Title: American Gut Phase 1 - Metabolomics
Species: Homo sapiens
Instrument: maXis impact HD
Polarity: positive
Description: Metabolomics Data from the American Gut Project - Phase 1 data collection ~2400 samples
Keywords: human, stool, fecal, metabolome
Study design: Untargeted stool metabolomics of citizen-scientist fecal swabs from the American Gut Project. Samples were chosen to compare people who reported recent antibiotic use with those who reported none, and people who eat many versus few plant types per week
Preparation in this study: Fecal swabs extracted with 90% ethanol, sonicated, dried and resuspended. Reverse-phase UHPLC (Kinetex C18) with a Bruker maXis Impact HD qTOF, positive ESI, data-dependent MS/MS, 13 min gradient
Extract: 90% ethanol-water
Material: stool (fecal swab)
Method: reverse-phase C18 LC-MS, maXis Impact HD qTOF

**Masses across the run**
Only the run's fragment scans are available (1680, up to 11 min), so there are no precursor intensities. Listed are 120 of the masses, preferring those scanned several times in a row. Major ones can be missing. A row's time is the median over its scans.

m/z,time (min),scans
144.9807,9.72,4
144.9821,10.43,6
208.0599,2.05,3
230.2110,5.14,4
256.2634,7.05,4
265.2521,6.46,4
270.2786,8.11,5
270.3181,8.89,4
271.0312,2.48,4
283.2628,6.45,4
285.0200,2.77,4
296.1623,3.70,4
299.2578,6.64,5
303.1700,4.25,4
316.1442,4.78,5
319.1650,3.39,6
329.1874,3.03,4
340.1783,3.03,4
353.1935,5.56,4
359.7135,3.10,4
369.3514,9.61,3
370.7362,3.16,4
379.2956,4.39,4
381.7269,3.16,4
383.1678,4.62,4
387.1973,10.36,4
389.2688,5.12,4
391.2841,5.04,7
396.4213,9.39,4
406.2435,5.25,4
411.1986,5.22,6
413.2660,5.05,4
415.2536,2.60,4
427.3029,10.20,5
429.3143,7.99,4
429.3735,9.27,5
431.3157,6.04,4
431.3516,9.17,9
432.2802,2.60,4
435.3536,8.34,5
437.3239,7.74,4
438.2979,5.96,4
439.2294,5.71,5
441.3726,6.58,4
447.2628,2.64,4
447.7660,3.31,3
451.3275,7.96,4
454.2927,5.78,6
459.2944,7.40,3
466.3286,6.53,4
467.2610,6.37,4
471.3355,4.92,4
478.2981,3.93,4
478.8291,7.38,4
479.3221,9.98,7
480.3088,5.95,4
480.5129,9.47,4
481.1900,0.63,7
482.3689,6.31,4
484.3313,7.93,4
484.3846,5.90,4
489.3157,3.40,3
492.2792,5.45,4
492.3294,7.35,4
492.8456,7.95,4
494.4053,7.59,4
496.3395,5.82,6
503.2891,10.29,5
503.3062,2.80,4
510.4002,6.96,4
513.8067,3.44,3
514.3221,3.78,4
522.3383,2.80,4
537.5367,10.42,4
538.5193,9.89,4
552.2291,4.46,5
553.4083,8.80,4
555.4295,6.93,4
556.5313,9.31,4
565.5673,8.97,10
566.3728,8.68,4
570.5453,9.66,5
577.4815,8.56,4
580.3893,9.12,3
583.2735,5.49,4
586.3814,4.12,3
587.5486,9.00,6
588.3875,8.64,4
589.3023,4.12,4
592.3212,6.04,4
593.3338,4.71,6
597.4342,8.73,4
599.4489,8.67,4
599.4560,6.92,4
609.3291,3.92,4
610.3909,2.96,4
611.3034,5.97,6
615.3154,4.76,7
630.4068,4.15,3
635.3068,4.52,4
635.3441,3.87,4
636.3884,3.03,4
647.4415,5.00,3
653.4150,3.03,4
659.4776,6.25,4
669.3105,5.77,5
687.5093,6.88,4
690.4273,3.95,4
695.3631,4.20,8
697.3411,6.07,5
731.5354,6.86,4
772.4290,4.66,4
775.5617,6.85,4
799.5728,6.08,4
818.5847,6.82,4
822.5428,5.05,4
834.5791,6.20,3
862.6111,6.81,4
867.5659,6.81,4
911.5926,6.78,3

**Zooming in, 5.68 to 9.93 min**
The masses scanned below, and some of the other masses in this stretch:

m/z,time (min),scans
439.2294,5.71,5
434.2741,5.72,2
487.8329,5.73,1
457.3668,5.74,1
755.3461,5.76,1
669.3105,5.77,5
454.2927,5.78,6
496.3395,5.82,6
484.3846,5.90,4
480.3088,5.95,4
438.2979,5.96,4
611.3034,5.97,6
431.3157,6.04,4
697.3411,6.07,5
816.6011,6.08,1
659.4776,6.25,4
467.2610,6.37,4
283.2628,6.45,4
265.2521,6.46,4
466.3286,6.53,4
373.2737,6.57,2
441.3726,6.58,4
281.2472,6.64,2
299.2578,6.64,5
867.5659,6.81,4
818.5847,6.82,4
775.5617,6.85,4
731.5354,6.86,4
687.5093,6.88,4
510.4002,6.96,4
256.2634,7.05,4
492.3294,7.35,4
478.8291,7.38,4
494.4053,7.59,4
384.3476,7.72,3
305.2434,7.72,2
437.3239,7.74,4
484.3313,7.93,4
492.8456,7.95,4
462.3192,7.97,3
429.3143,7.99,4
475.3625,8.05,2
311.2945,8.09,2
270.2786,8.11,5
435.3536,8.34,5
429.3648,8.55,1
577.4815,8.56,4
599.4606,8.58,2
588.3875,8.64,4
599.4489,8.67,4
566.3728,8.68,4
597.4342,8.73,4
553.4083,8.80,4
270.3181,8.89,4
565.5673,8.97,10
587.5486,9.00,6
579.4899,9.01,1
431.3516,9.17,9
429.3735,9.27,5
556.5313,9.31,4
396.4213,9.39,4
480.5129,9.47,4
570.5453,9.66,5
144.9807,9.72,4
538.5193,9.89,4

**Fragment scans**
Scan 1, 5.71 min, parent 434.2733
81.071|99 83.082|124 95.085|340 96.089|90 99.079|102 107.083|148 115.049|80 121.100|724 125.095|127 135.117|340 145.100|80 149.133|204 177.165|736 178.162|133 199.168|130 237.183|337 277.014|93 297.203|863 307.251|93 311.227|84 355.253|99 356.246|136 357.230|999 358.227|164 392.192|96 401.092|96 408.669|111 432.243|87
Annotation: Ion formula C21H40NO8+; adduct and structure open. This scan alone may not settle the call.

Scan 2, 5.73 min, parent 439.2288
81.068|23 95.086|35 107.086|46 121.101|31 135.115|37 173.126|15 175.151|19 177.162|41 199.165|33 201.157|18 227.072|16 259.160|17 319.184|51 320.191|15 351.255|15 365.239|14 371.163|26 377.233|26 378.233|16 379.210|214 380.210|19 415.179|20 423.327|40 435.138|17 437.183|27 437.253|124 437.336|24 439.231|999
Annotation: Tentative composition C21H36NaO8+. This scan alone may not settle the call.

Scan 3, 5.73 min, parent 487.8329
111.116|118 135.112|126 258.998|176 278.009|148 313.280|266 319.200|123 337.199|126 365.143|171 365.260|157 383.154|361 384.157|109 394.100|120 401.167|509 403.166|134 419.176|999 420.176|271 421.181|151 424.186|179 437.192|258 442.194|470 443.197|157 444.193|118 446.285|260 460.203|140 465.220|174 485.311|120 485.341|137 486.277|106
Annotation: Fragments with one fitting formula: 135.112 C5H15N2O2+, 111.116 C8H15+. Formula: undetermined. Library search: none.

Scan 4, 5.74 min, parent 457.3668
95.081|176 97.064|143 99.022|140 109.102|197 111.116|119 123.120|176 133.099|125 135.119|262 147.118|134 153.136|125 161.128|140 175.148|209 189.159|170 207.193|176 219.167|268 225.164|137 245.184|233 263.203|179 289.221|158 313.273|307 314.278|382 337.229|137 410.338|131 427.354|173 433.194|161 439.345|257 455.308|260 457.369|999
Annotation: Ion formula C30H49O3+; adduct and structure open. Some main peaks are unassigned, so the spectrum may be mixed.

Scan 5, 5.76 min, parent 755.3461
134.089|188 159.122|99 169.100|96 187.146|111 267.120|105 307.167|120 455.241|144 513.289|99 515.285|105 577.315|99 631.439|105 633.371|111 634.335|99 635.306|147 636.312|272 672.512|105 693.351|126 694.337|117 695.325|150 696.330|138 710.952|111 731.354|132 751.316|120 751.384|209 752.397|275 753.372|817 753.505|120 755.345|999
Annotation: Tentative composition C35H56NaO16+. This ion alone may not settle the call.

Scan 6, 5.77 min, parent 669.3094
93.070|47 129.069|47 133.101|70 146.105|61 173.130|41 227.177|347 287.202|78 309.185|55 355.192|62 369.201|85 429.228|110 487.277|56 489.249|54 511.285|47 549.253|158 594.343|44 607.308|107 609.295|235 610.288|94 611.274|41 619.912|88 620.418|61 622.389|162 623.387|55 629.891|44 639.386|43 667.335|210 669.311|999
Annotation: Tentative composition C31H50NaO14+. This scan alone may not settle the call.

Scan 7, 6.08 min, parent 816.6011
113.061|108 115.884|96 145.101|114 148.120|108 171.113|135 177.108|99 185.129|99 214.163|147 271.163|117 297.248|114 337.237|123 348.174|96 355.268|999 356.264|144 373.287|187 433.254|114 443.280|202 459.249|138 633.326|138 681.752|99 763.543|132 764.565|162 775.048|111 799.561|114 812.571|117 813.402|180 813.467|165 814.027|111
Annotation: Tentative composition C48H82NO9+. This scan alone may not settle the call. Some main peaks are unassigned, so the spectrum may be mixed.

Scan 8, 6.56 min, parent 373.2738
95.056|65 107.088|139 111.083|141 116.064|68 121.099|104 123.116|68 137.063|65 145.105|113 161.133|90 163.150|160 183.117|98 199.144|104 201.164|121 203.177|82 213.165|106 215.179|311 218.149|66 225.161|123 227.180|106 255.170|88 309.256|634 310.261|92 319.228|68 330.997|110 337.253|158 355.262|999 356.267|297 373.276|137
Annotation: Ion formula C24H37O3+; adduct and structure open.
Annotated peaks:
- 123.116 = C9H15+
- 161.133 = C12H17+
- 183.117 = C14H15+
- 201.164 = C15H21+
- 213.165 = C16H21+
- 215.179 = C16H23+
- 227.180 = C17H23+
- 309.256 = C23H33+ (loss of CH2O2 + H2O)
- 319.228 = C20H31O3+ (loss of C4H6)
- 337.253 = C24H33O+ (loss of 2 H2O)
- 355.262 = C24H35O2+ (loss of H2O)
- 373.276 = precursor

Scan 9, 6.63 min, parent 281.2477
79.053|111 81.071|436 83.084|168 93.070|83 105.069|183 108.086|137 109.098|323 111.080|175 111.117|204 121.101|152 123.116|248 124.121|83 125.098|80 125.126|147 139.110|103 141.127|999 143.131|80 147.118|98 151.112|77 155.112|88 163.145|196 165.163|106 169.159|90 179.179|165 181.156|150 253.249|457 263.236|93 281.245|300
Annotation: Ion formula C18H33O2+; adduct and structure open.
Annotated peaks:
- 83.084 = C6H11+
- 93.070 = C7H9+
- 105.069 = C8H9+
- 111.080 = C7H11O+
- 111.117 = C8H15+
- 121.101 = C9H13+
- 123.116 = C9H15+
- 141.127 = C9H17O+
- 151.112 = C10H15O+
- 165.163 = C12H21+
- 169.159 = C11H21O+
- 179.179 = C13H23+
- 263.236 = C18H31O+ (loss of H2O)
- 281.245 = precursor

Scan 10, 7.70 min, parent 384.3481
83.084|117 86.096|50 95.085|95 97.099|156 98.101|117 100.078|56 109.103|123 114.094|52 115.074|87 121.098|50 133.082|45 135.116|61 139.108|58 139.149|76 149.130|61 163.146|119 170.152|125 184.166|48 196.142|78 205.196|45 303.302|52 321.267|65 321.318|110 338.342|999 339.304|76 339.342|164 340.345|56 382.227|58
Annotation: Ion formula C23H46NO3+; adduct and structure open.
Annotated peaks:
- 83.084 = C6H11+
- 86.096 = C5H12N+
- 95.085 = C7H11+
- 115.074 = C6H11O2+
- 135.116 = C10H15+
- 205.196 = C15H25+
- 303.302 = C22H39+
- 338.342 = C22H44NO+ (loss of CH2O2)

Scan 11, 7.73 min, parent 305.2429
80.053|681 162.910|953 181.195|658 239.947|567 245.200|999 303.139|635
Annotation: Tentative composition C18H34NaO2+. This ion alone may not settle the call.

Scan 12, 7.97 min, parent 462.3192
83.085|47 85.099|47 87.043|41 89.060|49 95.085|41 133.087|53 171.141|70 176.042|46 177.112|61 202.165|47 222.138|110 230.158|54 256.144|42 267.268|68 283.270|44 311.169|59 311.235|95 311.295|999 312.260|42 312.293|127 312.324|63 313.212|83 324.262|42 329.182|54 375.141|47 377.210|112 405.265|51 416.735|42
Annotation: Tentative composition C27H44NO5+. This scan alone may not settle the call.
Annotated peaks:
- 83.085 = C6H11+
- 95.085 = C7H11+
- 267.268 = C18H35O+
- 311.235 = C22H31O+
- 311.295 = C20H39O2+
Candidates for C27H40O5 [M+NH4]+, with the chance of each:
- CC1CCC2(OC1)OC1CC3C4CCC5CC(O)CCC5(C)C4C(=O)C(=O)C3(C)C1C2C: 0.12
- CC1COC2(OC3CC4C5CCC6CC(O)CCC6(C)C5CC(=O)C4(C)C3C2C)C(=O)C1: 0.08
- Nummularogenin, CC1CCC2(OC1)OC1CC3C4CCC5CC(O)C(=O)CC5(C)C4CC(=O)C3(C)C1C2C: 0.07
- CC1CCC2(OC1)OC1CC3C4CCC5=CC(O)C(O)CC5(C)C4CC(=O)C3(C)C1C2C: 0.03
- other: 0.70

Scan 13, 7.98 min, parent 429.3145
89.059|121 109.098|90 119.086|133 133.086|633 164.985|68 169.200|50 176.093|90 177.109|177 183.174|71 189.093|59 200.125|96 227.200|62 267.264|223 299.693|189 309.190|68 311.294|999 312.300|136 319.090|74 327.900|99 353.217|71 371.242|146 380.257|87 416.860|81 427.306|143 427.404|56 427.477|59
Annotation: Fragments with one fitting formula: 119.086 C9H11+, 89.059 C4H9O2+. Formula: undetermined. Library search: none.

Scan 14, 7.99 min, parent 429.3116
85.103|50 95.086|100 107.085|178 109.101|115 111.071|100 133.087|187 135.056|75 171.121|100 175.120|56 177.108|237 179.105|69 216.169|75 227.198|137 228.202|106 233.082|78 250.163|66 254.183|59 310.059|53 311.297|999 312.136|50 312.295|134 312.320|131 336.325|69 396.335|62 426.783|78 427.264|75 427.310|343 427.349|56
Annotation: Tentative composition C26H41N2O3+. This scan alone may not settle the call.

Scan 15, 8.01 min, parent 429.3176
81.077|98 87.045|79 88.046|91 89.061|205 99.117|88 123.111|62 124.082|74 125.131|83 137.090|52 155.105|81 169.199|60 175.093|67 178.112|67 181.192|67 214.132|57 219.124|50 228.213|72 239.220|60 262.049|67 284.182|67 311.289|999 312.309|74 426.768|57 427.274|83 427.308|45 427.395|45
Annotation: Fragments with one fitting formula: 99.117 C7H15+, 87.045 C4H7O2+. Formula: undetermined. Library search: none.

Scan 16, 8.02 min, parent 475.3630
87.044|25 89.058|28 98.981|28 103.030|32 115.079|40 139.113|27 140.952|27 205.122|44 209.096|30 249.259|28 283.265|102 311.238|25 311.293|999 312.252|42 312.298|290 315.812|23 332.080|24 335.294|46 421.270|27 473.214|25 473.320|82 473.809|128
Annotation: Tentative composition C26H51O7+. This scan alone may not settle the call.
Annotated peaks:
- 205.122 = C13H17O2+
- 311.293 = C20H39O2+

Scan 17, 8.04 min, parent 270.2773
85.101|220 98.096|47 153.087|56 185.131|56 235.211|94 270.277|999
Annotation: Ion formula C17H36NO+; adduct and structure open. This scan alone may not settle the call.
Annotated peaks:
- 85.101 = C6H13+
- 98.096 = C6H12N+
- 270.277 = precursor
Candidates for C17H35NO [M+H]+, with the chance of each:
- Capsi-amide, CC(=O)NCCCCCCCCCCCCC(C)C: 0.12
- 3-[4-(2-ethyl-3-methylhexyl)piperidin-1-yl]propan-1-ol, CCCC(C)C(CC)CC1CCN(CCCO)CC1: 0.03
- other: 0.85

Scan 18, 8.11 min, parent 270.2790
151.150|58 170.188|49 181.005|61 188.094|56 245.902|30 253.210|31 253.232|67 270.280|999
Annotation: Tentative composition C17H36NO+.

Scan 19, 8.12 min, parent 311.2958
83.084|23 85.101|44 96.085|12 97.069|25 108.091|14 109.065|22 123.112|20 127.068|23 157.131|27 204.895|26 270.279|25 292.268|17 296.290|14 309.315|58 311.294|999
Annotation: Tentative composition C20H39O2+. This scan alone may not settle the call.

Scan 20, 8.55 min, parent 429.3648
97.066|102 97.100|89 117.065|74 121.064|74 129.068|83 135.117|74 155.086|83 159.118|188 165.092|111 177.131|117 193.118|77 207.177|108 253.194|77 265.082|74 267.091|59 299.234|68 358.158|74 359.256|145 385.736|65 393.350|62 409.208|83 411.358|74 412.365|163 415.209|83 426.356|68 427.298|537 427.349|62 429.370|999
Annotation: Fragments with one fitting formula: 155.086 C12H11+, 135.117 C10H15+, 117.065 C4H9N2O2+, 97.100 C7H13+. Formula: undetermined. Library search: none.

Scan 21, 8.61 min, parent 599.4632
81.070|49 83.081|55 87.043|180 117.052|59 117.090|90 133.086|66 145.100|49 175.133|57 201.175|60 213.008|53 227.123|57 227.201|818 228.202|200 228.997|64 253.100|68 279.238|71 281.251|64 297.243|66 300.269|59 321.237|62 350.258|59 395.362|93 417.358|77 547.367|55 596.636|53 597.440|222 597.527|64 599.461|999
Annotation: Ion formula C36H64NaO5+; adduct and structure open. This ion alone may not settle the call.
Annotated peaks:
- 81.070 = C6H9+
- 117.090 = C6H13O2+
- 145.100 = C11H13+
- 175.133 = C9H19O3+
- 227.201 = C14H27O2+
- 297.243 = C18H33O3+
- 417.358 = C24H49O5+
- 599.461 = precursor

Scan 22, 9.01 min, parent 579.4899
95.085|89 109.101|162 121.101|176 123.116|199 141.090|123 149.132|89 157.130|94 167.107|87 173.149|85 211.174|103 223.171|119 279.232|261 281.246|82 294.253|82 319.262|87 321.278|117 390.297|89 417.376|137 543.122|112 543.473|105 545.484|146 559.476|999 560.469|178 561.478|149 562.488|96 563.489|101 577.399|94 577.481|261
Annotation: Mass differences fit H2O to 561.478. Fragments with one fitting formula: 167.107 C10H15O2+, 149.132 C11H17+, 123.116 C9H15+, 121.101 C9H13+, 109.101 C8H13+, 95.085 C7H11+. Formula: undetermined. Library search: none.

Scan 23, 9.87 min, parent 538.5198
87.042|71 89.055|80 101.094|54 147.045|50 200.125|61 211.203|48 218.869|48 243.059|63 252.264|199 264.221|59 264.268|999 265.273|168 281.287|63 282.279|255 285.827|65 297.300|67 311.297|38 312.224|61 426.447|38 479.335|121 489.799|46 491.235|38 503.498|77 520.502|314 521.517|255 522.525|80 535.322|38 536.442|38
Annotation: Cer 18:1;O2/16:0, C34H67NO3, [M+H]+; ceramide by its class-specific fragments.
Annotated peaks:
- 264.268 = C18H34N+
- 282.279 = C18H36NO+

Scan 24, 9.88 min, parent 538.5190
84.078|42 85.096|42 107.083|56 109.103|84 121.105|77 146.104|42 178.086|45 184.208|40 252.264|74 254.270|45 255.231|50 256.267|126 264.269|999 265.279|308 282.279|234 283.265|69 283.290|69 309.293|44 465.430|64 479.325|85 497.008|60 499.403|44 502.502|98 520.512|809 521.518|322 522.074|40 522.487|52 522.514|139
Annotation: [M+H]+ of Cer 18:1;O2/16:0, C34H67NO3 (rule-based lipid annotation). Double-bond positions are not determined.
Annotated peaks:
- 255.231 = C16H31O2+
- 264.269 = C18H34N+
- 282.279 = C18H36NO+
- 465.430 = C30H57O3+ (loss of C4H11N)
- 522.487 = C33H64NO3+ (loss of CH4)

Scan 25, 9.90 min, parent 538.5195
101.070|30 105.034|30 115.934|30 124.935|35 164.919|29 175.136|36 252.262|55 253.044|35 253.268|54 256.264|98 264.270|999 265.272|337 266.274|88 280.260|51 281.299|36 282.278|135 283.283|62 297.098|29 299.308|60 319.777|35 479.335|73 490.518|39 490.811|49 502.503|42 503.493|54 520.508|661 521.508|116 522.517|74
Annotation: [M+H]+ of Cer 18:1;O2/16:0, C34H67NO3 (rule-based lipid annotation). Double-bond positions are not determined.
Annotated peaks:
- 256.264 = C16H34NO+
- 264.270 = C18H34N+
- 282.278 = C18H36NO+
- 520.508 = C34H66NO2+ (loss of H2O)

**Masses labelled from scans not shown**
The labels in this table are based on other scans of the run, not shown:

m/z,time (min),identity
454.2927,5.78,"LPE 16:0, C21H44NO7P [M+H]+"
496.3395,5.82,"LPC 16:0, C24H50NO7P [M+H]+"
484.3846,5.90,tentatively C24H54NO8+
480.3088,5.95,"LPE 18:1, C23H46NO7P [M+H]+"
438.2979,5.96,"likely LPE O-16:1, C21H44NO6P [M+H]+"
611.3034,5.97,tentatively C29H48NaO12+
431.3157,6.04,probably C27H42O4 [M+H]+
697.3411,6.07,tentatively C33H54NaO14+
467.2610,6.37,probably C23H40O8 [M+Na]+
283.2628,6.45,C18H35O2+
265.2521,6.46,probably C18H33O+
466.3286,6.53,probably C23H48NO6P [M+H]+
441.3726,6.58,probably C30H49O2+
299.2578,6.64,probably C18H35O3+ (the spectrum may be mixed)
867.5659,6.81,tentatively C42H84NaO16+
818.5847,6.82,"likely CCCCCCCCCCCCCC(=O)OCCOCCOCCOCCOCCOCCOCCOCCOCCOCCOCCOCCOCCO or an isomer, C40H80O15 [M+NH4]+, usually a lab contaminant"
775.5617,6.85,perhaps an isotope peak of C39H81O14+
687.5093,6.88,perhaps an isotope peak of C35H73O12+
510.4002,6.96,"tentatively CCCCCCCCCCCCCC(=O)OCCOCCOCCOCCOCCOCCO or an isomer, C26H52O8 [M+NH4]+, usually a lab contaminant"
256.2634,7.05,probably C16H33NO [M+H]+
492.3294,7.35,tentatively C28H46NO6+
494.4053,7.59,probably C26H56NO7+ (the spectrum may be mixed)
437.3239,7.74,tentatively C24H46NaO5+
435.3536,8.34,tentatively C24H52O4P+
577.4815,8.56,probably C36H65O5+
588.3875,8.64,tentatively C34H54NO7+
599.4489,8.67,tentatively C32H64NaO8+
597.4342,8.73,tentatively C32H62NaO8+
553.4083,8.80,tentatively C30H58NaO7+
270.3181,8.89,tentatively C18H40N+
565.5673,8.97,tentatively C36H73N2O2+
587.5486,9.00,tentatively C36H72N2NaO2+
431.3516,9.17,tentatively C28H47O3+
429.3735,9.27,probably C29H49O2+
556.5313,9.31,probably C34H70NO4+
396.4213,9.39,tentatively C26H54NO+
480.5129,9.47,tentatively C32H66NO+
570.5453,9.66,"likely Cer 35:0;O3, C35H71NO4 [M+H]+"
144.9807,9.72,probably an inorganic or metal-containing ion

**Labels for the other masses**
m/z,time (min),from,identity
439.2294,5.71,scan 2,tentatively C21H36NaO8+
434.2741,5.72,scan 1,probably C21H40NO8+
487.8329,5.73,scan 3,unlabelled
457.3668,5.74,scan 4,probably C30H49O3+ (the spectrum may be mixed)
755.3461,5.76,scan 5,tentatively C35H56NaO16+
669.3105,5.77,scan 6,tentatively C31H50NaO14+
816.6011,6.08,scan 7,tentatively C48H82NO9+ (the spectrum may be mixed)
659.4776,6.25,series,"probably an ethoxylated polymer, one of a series 44.026 Da apart in neutral mass"
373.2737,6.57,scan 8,C24H37O3+
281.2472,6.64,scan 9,C18H33O2+
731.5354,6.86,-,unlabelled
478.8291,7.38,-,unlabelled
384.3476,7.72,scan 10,C23H46NO3+
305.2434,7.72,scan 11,tentatively C18H34NaO2+
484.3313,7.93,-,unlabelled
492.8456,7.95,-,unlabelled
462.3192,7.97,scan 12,tentatively C27H44NO5+
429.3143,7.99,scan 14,tentatively C26H41N2O3+
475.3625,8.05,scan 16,tentatively C26H51O7+
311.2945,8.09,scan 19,tentatively C20H39O2+
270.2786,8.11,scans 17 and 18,probably C17H36NO+
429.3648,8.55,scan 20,unlabelled
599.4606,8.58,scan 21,probably C36H64NaO5+
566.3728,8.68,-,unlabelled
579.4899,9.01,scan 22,unlabelled
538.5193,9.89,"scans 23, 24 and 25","Cer 18:1;O2/16:0, C34H67NO3 [M+H]+"